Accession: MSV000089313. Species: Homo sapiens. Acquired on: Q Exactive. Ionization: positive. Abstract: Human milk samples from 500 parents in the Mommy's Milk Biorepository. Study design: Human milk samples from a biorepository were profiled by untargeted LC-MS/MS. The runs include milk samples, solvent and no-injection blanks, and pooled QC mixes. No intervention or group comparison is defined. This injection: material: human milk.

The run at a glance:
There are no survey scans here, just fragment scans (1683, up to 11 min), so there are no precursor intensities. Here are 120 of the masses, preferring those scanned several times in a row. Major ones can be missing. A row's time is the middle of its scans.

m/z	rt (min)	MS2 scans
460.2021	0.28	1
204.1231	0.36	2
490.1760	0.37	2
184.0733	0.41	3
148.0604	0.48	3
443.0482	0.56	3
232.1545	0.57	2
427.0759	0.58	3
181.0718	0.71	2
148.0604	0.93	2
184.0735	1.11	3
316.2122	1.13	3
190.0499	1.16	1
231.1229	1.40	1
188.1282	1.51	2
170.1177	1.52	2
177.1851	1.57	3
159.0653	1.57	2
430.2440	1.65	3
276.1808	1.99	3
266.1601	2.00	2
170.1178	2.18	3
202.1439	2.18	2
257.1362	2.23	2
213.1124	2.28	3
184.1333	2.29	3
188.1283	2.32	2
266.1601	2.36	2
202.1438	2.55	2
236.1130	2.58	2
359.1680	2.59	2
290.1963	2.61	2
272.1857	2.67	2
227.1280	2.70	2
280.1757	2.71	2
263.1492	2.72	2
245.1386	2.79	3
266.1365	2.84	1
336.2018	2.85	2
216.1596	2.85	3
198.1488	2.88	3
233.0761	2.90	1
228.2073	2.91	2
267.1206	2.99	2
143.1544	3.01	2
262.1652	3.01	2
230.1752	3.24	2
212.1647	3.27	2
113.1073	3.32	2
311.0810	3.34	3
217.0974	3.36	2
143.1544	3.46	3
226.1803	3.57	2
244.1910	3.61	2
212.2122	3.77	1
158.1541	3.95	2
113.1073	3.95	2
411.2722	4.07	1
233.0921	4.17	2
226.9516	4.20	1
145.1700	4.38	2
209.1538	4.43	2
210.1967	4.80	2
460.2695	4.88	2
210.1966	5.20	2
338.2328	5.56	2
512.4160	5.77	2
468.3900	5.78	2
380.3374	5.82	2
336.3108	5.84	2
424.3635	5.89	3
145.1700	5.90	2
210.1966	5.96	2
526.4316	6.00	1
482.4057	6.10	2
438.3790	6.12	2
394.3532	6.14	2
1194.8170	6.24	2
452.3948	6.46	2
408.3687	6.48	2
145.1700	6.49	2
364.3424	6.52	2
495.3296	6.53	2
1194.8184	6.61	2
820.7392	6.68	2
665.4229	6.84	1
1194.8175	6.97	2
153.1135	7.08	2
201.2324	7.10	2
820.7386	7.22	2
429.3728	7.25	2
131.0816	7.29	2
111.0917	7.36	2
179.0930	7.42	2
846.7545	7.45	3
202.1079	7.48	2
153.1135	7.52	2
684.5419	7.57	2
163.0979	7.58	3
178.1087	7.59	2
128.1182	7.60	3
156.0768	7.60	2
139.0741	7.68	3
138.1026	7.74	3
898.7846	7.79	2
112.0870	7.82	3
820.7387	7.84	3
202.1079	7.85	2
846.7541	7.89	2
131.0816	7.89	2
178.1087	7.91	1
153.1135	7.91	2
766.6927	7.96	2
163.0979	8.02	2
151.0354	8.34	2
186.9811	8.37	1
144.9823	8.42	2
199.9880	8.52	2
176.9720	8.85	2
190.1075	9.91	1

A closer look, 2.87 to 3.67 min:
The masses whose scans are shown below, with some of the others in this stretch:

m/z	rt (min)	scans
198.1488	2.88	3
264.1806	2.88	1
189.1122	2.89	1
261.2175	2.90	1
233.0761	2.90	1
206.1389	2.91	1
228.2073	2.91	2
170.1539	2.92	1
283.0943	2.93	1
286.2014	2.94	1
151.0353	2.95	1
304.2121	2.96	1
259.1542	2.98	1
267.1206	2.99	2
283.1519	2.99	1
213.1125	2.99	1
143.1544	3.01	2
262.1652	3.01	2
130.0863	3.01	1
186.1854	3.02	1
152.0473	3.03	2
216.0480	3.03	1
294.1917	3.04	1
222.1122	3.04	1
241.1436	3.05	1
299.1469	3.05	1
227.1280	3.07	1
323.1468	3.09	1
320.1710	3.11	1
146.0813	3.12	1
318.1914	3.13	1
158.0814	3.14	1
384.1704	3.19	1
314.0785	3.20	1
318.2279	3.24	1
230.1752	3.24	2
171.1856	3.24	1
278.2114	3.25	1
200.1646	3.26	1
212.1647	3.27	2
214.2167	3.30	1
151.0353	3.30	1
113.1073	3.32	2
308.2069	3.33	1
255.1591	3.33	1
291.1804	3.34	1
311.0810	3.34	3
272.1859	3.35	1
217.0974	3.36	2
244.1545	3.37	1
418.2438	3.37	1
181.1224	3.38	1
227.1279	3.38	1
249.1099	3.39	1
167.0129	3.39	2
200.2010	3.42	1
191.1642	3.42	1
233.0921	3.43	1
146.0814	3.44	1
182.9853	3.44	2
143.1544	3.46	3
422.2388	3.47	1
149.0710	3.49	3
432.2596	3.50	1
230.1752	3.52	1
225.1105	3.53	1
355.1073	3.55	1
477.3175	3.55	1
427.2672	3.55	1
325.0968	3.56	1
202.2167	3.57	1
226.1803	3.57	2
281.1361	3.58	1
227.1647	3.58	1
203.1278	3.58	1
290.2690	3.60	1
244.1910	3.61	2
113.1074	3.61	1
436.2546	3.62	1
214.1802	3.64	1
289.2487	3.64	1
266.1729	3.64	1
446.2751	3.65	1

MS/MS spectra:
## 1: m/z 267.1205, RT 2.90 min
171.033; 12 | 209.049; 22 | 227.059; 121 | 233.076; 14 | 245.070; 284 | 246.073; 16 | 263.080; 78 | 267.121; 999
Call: The ion is C12H20NaO5+. This ion alone may not settle the call.

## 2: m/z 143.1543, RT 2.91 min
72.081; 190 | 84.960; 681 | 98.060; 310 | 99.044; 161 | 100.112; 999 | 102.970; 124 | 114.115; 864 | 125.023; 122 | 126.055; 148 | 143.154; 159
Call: Fragments: 100.112 C6H14N+, 72.081 C4H10N+. C8H19N2+; most likely C8H18N2 as [M+H]+. No structure assigned.

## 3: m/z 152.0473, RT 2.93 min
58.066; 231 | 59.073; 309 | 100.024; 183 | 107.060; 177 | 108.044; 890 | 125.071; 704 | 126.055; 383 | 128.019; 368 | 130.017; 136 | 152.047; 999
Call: Small ions: 108.044 C6H6NO+, 58.066 C3H8N+.

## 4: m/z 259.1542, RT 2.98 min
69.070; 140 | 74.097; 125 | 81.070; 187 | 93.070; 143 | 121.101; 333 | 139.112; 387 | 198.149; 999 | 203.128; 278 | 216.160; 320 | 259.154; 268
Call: Assigned product ions: 203.128 C10H19O4+, 139.112 C9H15O+, 121.101 C9H13+, 93.070 C7H9+, 81.070 C6H9+, 69.070 C5H9+. The ion is C13H23O5+.

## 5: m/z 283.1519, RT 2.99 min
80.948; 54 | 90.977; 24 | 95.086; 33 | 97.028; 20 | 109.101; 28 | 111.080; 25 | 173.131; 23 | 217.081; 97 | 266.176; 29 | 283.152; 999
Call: Small ions: 111.080 C7H11O+, 109.101 C8H13+, 95.086 C7H11+.

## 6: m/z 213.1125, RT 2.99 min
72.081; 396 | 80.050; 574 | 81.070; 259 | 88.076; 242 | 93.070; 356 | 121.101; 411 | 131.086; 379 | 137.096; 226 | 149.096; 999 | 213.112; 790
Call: Fragments: 149.096 C10H13O+, 137.096 C9H13O+, 131.086 C10H11+, 121.101 C9H13+, 93.070 C7H9+, 81.070 C6H9+. C11H17O4+; most likely C11H16O4 as [M+H]+. No structure assigned.

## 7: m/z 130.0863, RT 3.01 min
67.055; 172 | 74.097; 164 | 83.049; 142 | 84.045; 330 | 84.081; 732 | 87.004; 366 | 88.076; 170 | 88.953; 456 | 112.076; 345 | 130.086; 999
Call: Assigned ions: 112.076 C6H10NO+, 84.081 C5H10N+, 84.045 C4H6NO+, 67.055 C5H7+. C6H12NO2+; most likely C6H11NO2 as [M+H]+. No structure assigned.

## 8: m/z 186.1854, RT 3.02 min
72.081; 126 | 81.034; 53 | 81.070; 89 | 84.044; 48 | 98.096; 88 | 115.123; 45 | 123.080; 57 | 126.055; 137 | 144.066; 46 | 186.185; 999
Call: Assigned product ions: 98.096 C6H12N+, 81.070 C6H9+, 72.081 C4H10N+. C11H24NO+; most likely C11H23NO as [M+H]+. No structure assigned.

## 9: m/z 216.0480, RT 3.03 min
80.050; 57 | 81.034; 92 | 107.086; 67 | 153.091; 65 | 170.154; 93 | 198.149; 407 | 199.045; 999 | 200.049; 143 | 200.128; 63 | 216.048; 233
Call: C12H10NOS+; most likely C12H9NOS as [M+H]+. No structure assigned. This scan alone may not settle the call.
Possible structures for C12H9NOS [M+H]+ (probability):
- 10H-phenothiazine 5-oxide, O=S1c2ccccc2Nc2ccccc21 (36%)
- 10-oxido-10H-phenothiazin-10-ium, [O-][NH+]1c2ccccc2Sc2ccccc21 (9%)
- O=S1c2ccc(cc2)Nc2ccc1cc2 (3%)
- other (52%)

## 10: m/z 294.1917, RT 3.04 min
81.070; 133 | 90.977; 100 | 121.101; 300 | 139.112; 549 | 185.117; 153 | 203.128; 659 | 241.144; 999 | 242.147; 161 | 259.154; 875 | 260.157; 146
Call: Likely the lipid MG 10:1;O2 (C13H24O6, [M+NH4]+).

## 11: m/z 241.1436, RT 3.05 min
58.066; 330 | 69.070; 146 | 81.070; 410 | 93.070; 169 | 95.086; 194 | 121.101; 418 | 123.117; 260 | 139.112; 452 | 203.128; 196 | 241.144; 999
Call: Appears at about the same time as scan 10, and the two masses fit one molecule, C13H24O6, as [M+NH4]+ there and [M+H-2H2O]+ here. That would make the ion C13H21O4+.
Possible structures for C13H20O4 [M+H]+ (probability):
- C#CCOC(=O)CCCCCCCCC(=O)O (in silico) (19%)
- other (81%)

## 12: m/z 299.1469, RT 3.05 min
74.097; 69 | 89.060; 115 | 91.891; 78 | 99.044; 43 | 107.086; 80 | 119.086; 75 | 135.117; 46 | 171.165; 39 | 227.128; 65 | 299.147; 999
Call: Appears at about the same time as scan 10, and the two masses fit one molecule, C13H24O6, as [M+NH4]+ there and [M+Na]+ here. Likely the lipid MG 10:1;O2 (C13H24O6, [M+Na]+). This ion alone may not settle the call.

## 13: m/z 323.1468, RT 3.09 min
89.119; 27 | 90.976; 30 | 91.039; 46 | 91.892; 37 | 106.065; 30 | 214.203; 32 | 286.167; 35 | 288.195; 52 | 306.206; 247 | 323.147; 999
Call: The ion is C15H24NaO6+. This ion alone may not settle the call.

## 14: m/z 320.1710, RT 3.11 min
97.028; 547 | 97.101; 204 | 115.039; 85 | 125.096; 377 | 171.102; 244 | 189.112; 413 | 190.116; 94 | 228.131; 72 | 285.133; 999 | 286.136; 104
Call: Candidate ion formulas, none certain: C14H26NO7+ 0.60. Assuming C14H26NO7+: fragment formulas: 285.133 C14H21O6+, 189.112 C9H17O4+, 97.028 C5H5O2+. Mass differences fit H2O + NH3 to 285.133.

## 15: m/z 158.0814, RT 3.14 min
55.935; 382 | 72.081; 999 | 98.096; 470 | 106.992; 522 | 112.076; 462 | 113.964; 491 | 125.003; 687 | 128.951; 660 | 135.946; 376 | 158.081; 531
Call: Assigned ions: 112.076 C6H10NO+, 72.081 C4H10N+. C7H12NO3+; most likely C7H11NO3 as [M+H]+. No structure assigned.

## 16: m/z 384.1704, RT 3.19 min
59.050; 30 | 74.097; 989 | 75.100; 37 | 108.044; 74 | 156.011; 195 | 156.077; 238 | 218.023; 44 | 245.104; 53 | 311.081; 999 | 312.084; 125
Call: Candidate ion formulas, none certain: C24H22N3O2+ 0.25; C16H26N5O4S+ 0.16. Small ions: 156.077 C6H10N3O2+, 108.044 C6H6NO+, 74.097 C4H12N+.

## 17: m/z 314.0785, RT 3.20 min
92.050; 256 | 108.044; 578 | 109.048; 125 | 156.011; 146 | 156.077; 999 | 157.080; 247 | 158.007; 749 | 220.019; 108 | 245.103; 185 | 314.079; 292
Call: Small ions: 156.077 C6H10N3O2+, 108.044 C6H6NO+, 92.050 C6H6N+.

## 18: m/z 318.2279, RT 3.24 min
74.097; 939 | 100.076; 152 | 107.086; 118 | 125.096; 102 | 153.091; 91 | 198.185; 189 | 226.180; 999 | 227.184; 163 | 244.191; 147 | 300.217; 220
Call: Peaks explained: 300.217 C16H30NO4+, 244.191 C13H26NO3+, 226.180 C13H24NO2+, 198.185 C12H24NO+, 100.076 C5H10NO+, 74.097 C4H12N+. C16H32NO5+; most likely C16H31NO5 as [M+H]+. No structure assigned.
Possible structures for C16H31NO5 [M+H]+ (probability):
- CCN(CC)C(=O)CCCCCCCC(=O)OCC(O)CO (in silico) (11%)
- other (89%)

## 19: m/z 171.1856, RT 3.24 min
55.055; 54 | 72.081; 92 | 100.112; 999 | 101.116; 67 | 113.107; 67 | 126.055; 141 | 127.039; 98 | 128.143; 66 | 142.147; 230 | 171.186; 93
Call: Fragments: 128.143 C8H18N+, 113.107 C6H13N2+, 100.112 C6H14N+, 72.081 C4H10N+, 55.055 C4H7+. C10H23N2+; most likely C10H22N2 as [M+H]+. No structure assigned.

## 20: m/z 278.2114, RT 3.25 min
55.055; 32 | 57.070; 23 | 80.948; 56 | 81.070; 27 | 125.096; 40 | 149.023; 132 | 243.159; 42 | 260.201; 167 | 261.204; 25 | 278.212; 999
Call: Ion formula probably C17H28NO2+.

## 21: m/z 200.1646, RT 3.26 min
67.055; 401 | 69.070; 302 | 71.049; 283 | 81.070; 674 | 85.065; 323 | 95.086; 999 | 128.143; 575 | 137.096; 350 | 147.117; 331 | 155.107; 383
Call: The ion is C11H22NO2+. This scan alone may not settle the call.

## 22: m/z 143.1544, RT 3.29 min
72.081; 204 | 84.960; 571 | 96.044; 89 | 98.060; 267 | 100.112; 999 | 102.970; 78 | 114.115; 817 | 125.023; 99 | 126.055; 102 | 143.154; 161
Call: Fragments: 100.112 C6H14N+, 72.081 C4H10N+. C8H19N2+; most likely C8H18N2 as [M+H]+. No structure assigned.

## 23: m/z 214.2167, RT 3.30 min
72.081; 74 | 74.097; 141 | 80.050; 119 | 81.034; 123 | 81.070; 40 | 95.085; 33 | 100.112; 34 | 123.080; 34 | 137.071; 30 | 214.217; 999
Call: Peaks explained: 81.070 C6H9+, 74.097 C4H12N+, 72.081 C4H10N+. Ion formula probably C13H28NO+.

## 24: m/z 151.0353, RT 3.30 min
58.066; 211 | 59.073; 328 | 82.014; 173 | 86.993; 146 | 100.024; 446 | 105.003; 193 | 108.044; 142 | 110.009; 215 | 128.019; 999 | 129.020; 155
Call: Probably not a sample metabolite as such: magnesium adduct ion, MgC5H7N2O2+. This scan alone may not settle the call.

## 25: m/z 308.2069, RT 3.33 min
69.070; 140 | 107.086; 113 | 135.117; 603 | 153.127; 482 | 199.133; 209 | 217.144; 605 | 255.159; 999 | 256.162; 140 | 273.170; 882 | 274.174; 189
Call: Fragments: 273.170 C14H25O5+, 255.159 C14H23O4+, 217.144 C11H21O4+, 199.133 C11H19O3+, 153.127 C10H17O+, 135.117 C10H15+. Tentatively the lipid MG 11:1;O2 (C14H26O6, [M+NH4]+).

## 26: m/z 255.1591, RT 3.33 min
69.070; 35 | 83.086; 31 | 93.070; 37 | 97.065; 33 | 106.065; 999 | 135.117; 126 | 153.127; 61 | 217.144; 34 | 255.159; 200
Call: Ion formula probably C14H23O4+. This spectrum alone may not be enough to confirm it. Some main peaks are unassigned, so the spectrum may be mixed.

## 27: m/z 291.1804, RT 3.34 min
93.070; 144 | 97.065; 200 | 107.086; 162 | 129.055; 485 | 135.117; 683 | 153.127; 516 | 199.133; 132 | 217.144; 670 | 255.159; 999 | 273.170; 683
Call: Elutes with scan 25, and together they fit one molecule, C14H26O6, as [M+NH4]+ there and [M+H]+ here. Assigned product ions: 273.170 C14H25O5+, 255.159 C14H23O4+, 217.144 C11H21O4+, 135.117 C10H15+. Tentatively the lipid MG 11:1;O2 (C14H26O6, [M+H]+).

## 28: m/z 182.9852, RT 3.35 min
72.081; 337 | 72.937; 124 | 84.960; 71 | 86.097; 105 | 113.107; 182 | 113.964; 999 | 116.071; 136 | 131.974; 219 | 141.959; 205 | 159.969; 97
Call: Likely inorganic or metal-containing ion.

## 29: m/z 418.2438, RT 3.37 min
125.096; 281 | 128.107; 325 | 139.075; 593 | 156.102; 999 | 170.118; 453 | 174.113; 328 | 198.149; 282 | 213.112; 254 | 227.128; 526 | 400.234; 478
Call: Peaks explained: 400.234 C20H34NO7+, 227.128 C12H19O4+, 156.102 C8H14NO2+, 139.075 C8H11O2+. The ion is C20H36NO8+.

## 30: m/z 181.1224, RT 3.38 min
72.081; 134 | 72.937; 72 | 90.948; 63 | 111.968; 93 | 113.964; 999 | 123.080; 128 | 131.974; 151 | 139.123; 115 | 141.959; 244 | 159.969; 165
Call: The ion is C11H17O2+. May be an in-source fragment. Some main peaks are unassigned, so the spectrum may be mixed.

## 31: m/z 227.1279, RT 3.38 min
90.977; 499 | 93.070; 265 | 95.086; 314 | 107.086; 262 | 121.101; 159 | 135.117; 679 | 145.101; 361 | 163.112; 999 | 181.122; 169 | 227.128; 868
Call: Fragments: 163.112 C11H15O+, 145.101 C11H13+, 135.117 C10H15+, 107.086 C8H11+, 95.086 C7H11+, 93.070 C7H9+. The ion is C12H19O4+.

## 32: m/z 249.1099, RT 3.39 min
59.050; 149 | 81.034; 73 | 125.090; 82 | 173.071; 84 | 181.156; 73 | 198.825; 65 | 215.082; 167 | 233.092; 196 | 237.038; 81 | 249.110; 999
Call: The ion is C12H18NaO4+. This ion alone may not settle the call.

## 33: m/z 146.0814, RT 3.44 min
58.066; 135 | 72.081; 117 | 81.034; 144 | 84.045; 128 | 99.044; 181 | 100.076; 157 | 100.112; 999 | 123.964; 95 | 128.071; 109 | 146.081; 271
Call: Assigned product ions: 100.076 C5H10NO+, 99.044 C5H7O2+. The ion is C6H12NO3+.

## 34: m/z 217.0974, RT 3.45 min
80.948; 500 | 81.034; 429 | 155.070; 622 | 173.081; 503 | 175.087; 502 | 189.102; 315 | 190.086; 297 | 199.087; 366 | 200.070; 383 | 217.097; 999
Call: Fragment formulas: 175.087 C10H11N2O+, 81.034 C5H5O+. Ion formula probably C12H13N2O2+.

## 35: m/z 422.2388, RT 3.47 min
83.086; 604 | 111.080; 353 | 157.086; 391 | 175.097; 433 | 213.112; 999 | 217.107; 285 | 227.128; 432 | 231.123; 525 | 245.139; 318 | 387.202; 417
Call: Peaks explained: 231.123 C11H19O5+, 213.112 C11H17O4+, 175.097 C8H15O4+, 83.086 C6H11+. Ion formula probably C19H36NO9+.

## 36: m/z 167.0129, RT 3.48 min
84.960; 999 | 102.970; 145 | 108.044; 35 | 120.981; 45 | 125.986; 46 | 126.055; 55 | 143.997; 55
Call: Probably not a sample metabolite as such: calcium adduct ion, CaC5H7N2O2+.

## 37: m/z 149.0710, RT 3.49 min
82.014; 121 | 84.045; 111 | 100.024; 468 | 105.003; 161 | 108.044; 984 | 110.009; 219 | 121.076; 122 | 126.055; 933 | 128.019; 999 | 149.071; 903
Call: Assigned product ions: 121.076 C7H9N2+, 108.044 C6H6NO+, 84.045 C4H6NO+. Ion formula probably C8H9N2O+. Some main peaks are unassigned, so the spectrum may be mixed.

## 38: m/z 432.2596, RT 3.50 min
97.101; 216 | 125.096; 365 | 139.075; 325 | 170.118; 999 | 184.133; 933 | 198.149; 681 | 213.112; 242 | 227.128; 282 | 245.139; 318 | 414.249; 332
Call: Assigned ions: 414.249 C21H36NO7+, 198.149 C11H20NO2+, 184.133 C10H18NO2+, 170.118 C9H16NO2+, 139.075 C8H11O2+, 125.096 C8H13O+. The ion is C21H38NO8+.

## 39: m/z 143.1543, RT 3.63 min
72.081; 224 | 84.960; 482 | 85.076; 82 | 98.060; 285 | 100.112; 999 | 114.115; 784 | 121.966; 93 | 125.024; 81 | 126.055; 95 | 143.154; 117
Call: Peaks explained: 100.112 C6H14N+, 85.076 C4H9N2+, 72.081 C4H10N+. C8H19N2+; most likely C8H18N2 as [M+H]+. No structure assigned.

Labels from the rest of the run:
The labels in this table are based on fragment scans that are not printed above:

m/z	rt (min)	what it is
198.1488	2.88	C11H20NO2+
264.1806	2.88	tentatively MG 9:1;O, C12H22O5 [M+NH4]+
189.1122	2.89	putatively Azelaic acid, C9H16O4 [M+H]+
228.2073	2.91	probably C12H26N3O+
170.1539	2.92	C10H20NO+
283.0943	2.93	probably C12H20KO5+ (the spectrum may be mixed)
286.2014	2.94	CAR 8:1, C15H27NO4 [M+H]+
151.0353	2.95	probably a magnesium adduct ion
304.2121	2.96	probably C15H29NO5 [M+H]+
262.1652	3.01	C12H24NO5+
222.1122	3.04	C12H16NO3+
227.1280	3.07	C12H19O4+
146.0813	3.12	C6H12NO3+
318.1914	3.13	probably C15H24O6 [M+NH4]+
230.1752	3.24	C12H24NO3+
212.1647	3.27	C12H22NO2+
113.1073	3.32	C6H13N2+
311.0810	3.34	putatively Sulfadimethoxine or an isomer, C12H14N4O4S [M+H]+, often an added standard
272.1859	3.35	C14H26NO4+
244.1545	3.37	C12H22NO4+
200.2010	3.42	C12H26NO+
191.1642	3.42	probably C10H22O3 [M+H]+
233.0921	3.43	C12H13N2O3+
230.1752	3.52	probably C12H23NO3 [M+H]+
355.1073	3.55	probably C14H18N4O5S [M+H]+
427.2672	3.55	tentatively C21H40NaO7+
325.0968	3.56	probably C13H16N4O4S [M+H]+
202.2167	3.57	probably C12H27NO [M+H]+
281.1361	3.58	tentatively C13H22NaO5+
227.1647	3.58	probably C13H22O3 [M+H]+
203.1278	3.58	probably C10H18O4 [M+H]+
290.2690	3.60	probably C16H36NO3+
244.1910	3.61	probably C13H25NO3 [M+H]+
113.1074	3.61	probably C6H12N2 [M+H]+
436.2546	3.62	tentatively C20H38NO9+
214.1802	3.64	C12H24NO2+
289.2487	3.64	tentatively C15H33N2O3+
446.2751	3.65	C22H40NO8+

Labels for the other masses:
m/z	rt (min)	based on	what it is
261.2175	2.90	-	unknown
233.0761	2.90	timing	probably [M+2Na-H]+ of the molecule that gives 189.1122 (putatively Azelaic acid)
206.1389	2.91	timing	probably [M+NH4]+ of the molecule that gives 189.1122 (putatively Azelaic acid)
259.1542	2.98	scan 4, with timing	probably [M+H-H2O]+ of the molecule that gives 294.1917 (likely MG 10:1;O2)
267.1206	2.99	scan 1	probably C12H20NaO5+
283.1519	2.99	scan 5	unknown
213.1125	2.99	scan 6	probably C11H16O4 [M+H]+
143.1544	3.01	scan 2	probably C8H18N2 [M+H]+
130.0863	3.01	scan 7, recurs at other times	probably C6H11NO2 [M+H]+ (perhaps background, or a peak's tail)
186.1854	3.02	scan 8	probably C11H23NO [M+H]+
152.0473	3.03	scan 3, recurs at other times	unknown (perhaps background, or a peak's tail)
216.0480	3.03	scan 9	probably C12H9NOS [M+H]+
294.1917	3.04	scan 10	likely MG 10:1;O2, C13H24O6 [M+NH4]+
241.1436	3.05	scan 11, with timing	probably [M+H-2H2O]+ of the molecule that gives 294.1917 (likely MG 10:1;O2)
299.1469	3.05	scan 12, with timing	probably [M+Na]+ of the molecule that gives 294.1917 (likely MG 10:1;O2)
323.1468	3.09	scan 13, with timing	probably [M+Na]+ of the molecule that gives 318.1914 (C15H24O6)
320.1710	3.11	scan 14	unknown
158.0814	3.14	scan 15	probably C7H11NO3 [M+H]+
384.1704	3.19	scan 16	unknown
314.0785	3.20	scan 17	unknown
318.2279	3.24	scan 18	probably C16H31NO5 [M+H]+
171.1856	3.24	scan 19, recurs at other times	probably C10H22N2 [M+H]+ (perhaps background, or a peak's tail)
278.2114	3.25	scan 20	tentatively C17H28NO2+
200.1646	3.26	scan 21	probably C11H22NO2+
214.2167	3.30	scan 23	tentatively C13H28NO+
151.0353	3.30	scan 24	probably a magnesium adduct ion
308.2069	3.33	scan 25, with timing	probably [M+NH4]+ of the molecule that gives 291.1804 (tentatively MG 11:1;O2)
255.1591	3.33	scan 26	tentatively C14H23O4+ (the spectrum may be mixed)
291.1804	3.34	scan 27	tentatively MG 11:1;O2, C14H26O6 [M+H]+
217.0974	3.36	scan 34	tentatively C12H13N2O2+
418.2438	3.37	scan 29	C20H36NO8+
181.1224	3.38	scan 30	probably C11H17O2+ (the spectrum may be mixed)
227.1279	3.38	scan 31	C12H19O4+
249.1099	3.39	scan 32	probably C12H18NaO4+
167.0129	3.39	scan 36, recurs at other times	probably a calcium adduct ion (perhaps background, or a peak's tail)
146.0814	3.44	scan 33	probably C6H12NO3+
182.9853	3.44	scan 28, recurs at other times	probably an inorganic or metal-containing ion (perhaps background, or a peak's tail)
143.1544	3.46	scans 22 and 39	probably C8H18N2 [M+H]+
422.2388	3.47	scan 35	tentatively C19H36NO9+
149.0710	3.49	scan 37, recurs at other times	tentatively C8H9N2O+ (the spectrum may be mixed) (perhaps background, or a peak's tail)
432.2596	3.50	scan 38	C21H38NO8+
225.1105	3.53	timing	probably [M+Na]+ of the molecule that gives 203.1278 (C10H18O4)
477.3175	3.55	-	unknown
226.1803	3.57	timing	probably [M+H-H2O]+ of the molecule that gives 244.1910 (C13H25NO3)
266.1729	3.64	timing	probably [M+Na]+ of the molecule that gives 244.1910 (C13H25NO3)

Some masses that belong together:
- At 2.89 min, 3 masses probably come from one molecule, putatively Azelaic acid (C9H16O4): 189.1122 [M+H]+, 206.1389 [M+NH4]+ and 233.0761 [M+2Na-H]+.
- At 3.04 min, 4 masses probably come from one molecule, likely MG 10:1;O2 (C13H24O6): 294.1917 [M+NH4]+, 299.1469 [M+Na]+, 259.1542 [M+H-H2O]+ and 241.1436 [M+H-2H2O]+.
- At 3.13 min, 2 masses probably come from one molecule, C15H24O6: 318.1914 [M+NH4]+ and 323.1468 [M+Na]+.
- At 3.34 min, 2 masses probably come from one molecule, tentatively MG 11:1;O2 (C14H26O6): 291.1804 [M+H]+ and 308.2069 [M+NH4]+.
- At 3.58 min, 2 masses probably come from one molecule, C10H18O4: 203.1278 [M+H]+ and 225.1105 [M+Na]+.
- At 3.61 min, 3 masses probably come from one molecule, C13H25NO3: 244.1910 [M+H]+, 266.1729 [M+Na]+ and 226.1803 [M+H-H2O]+.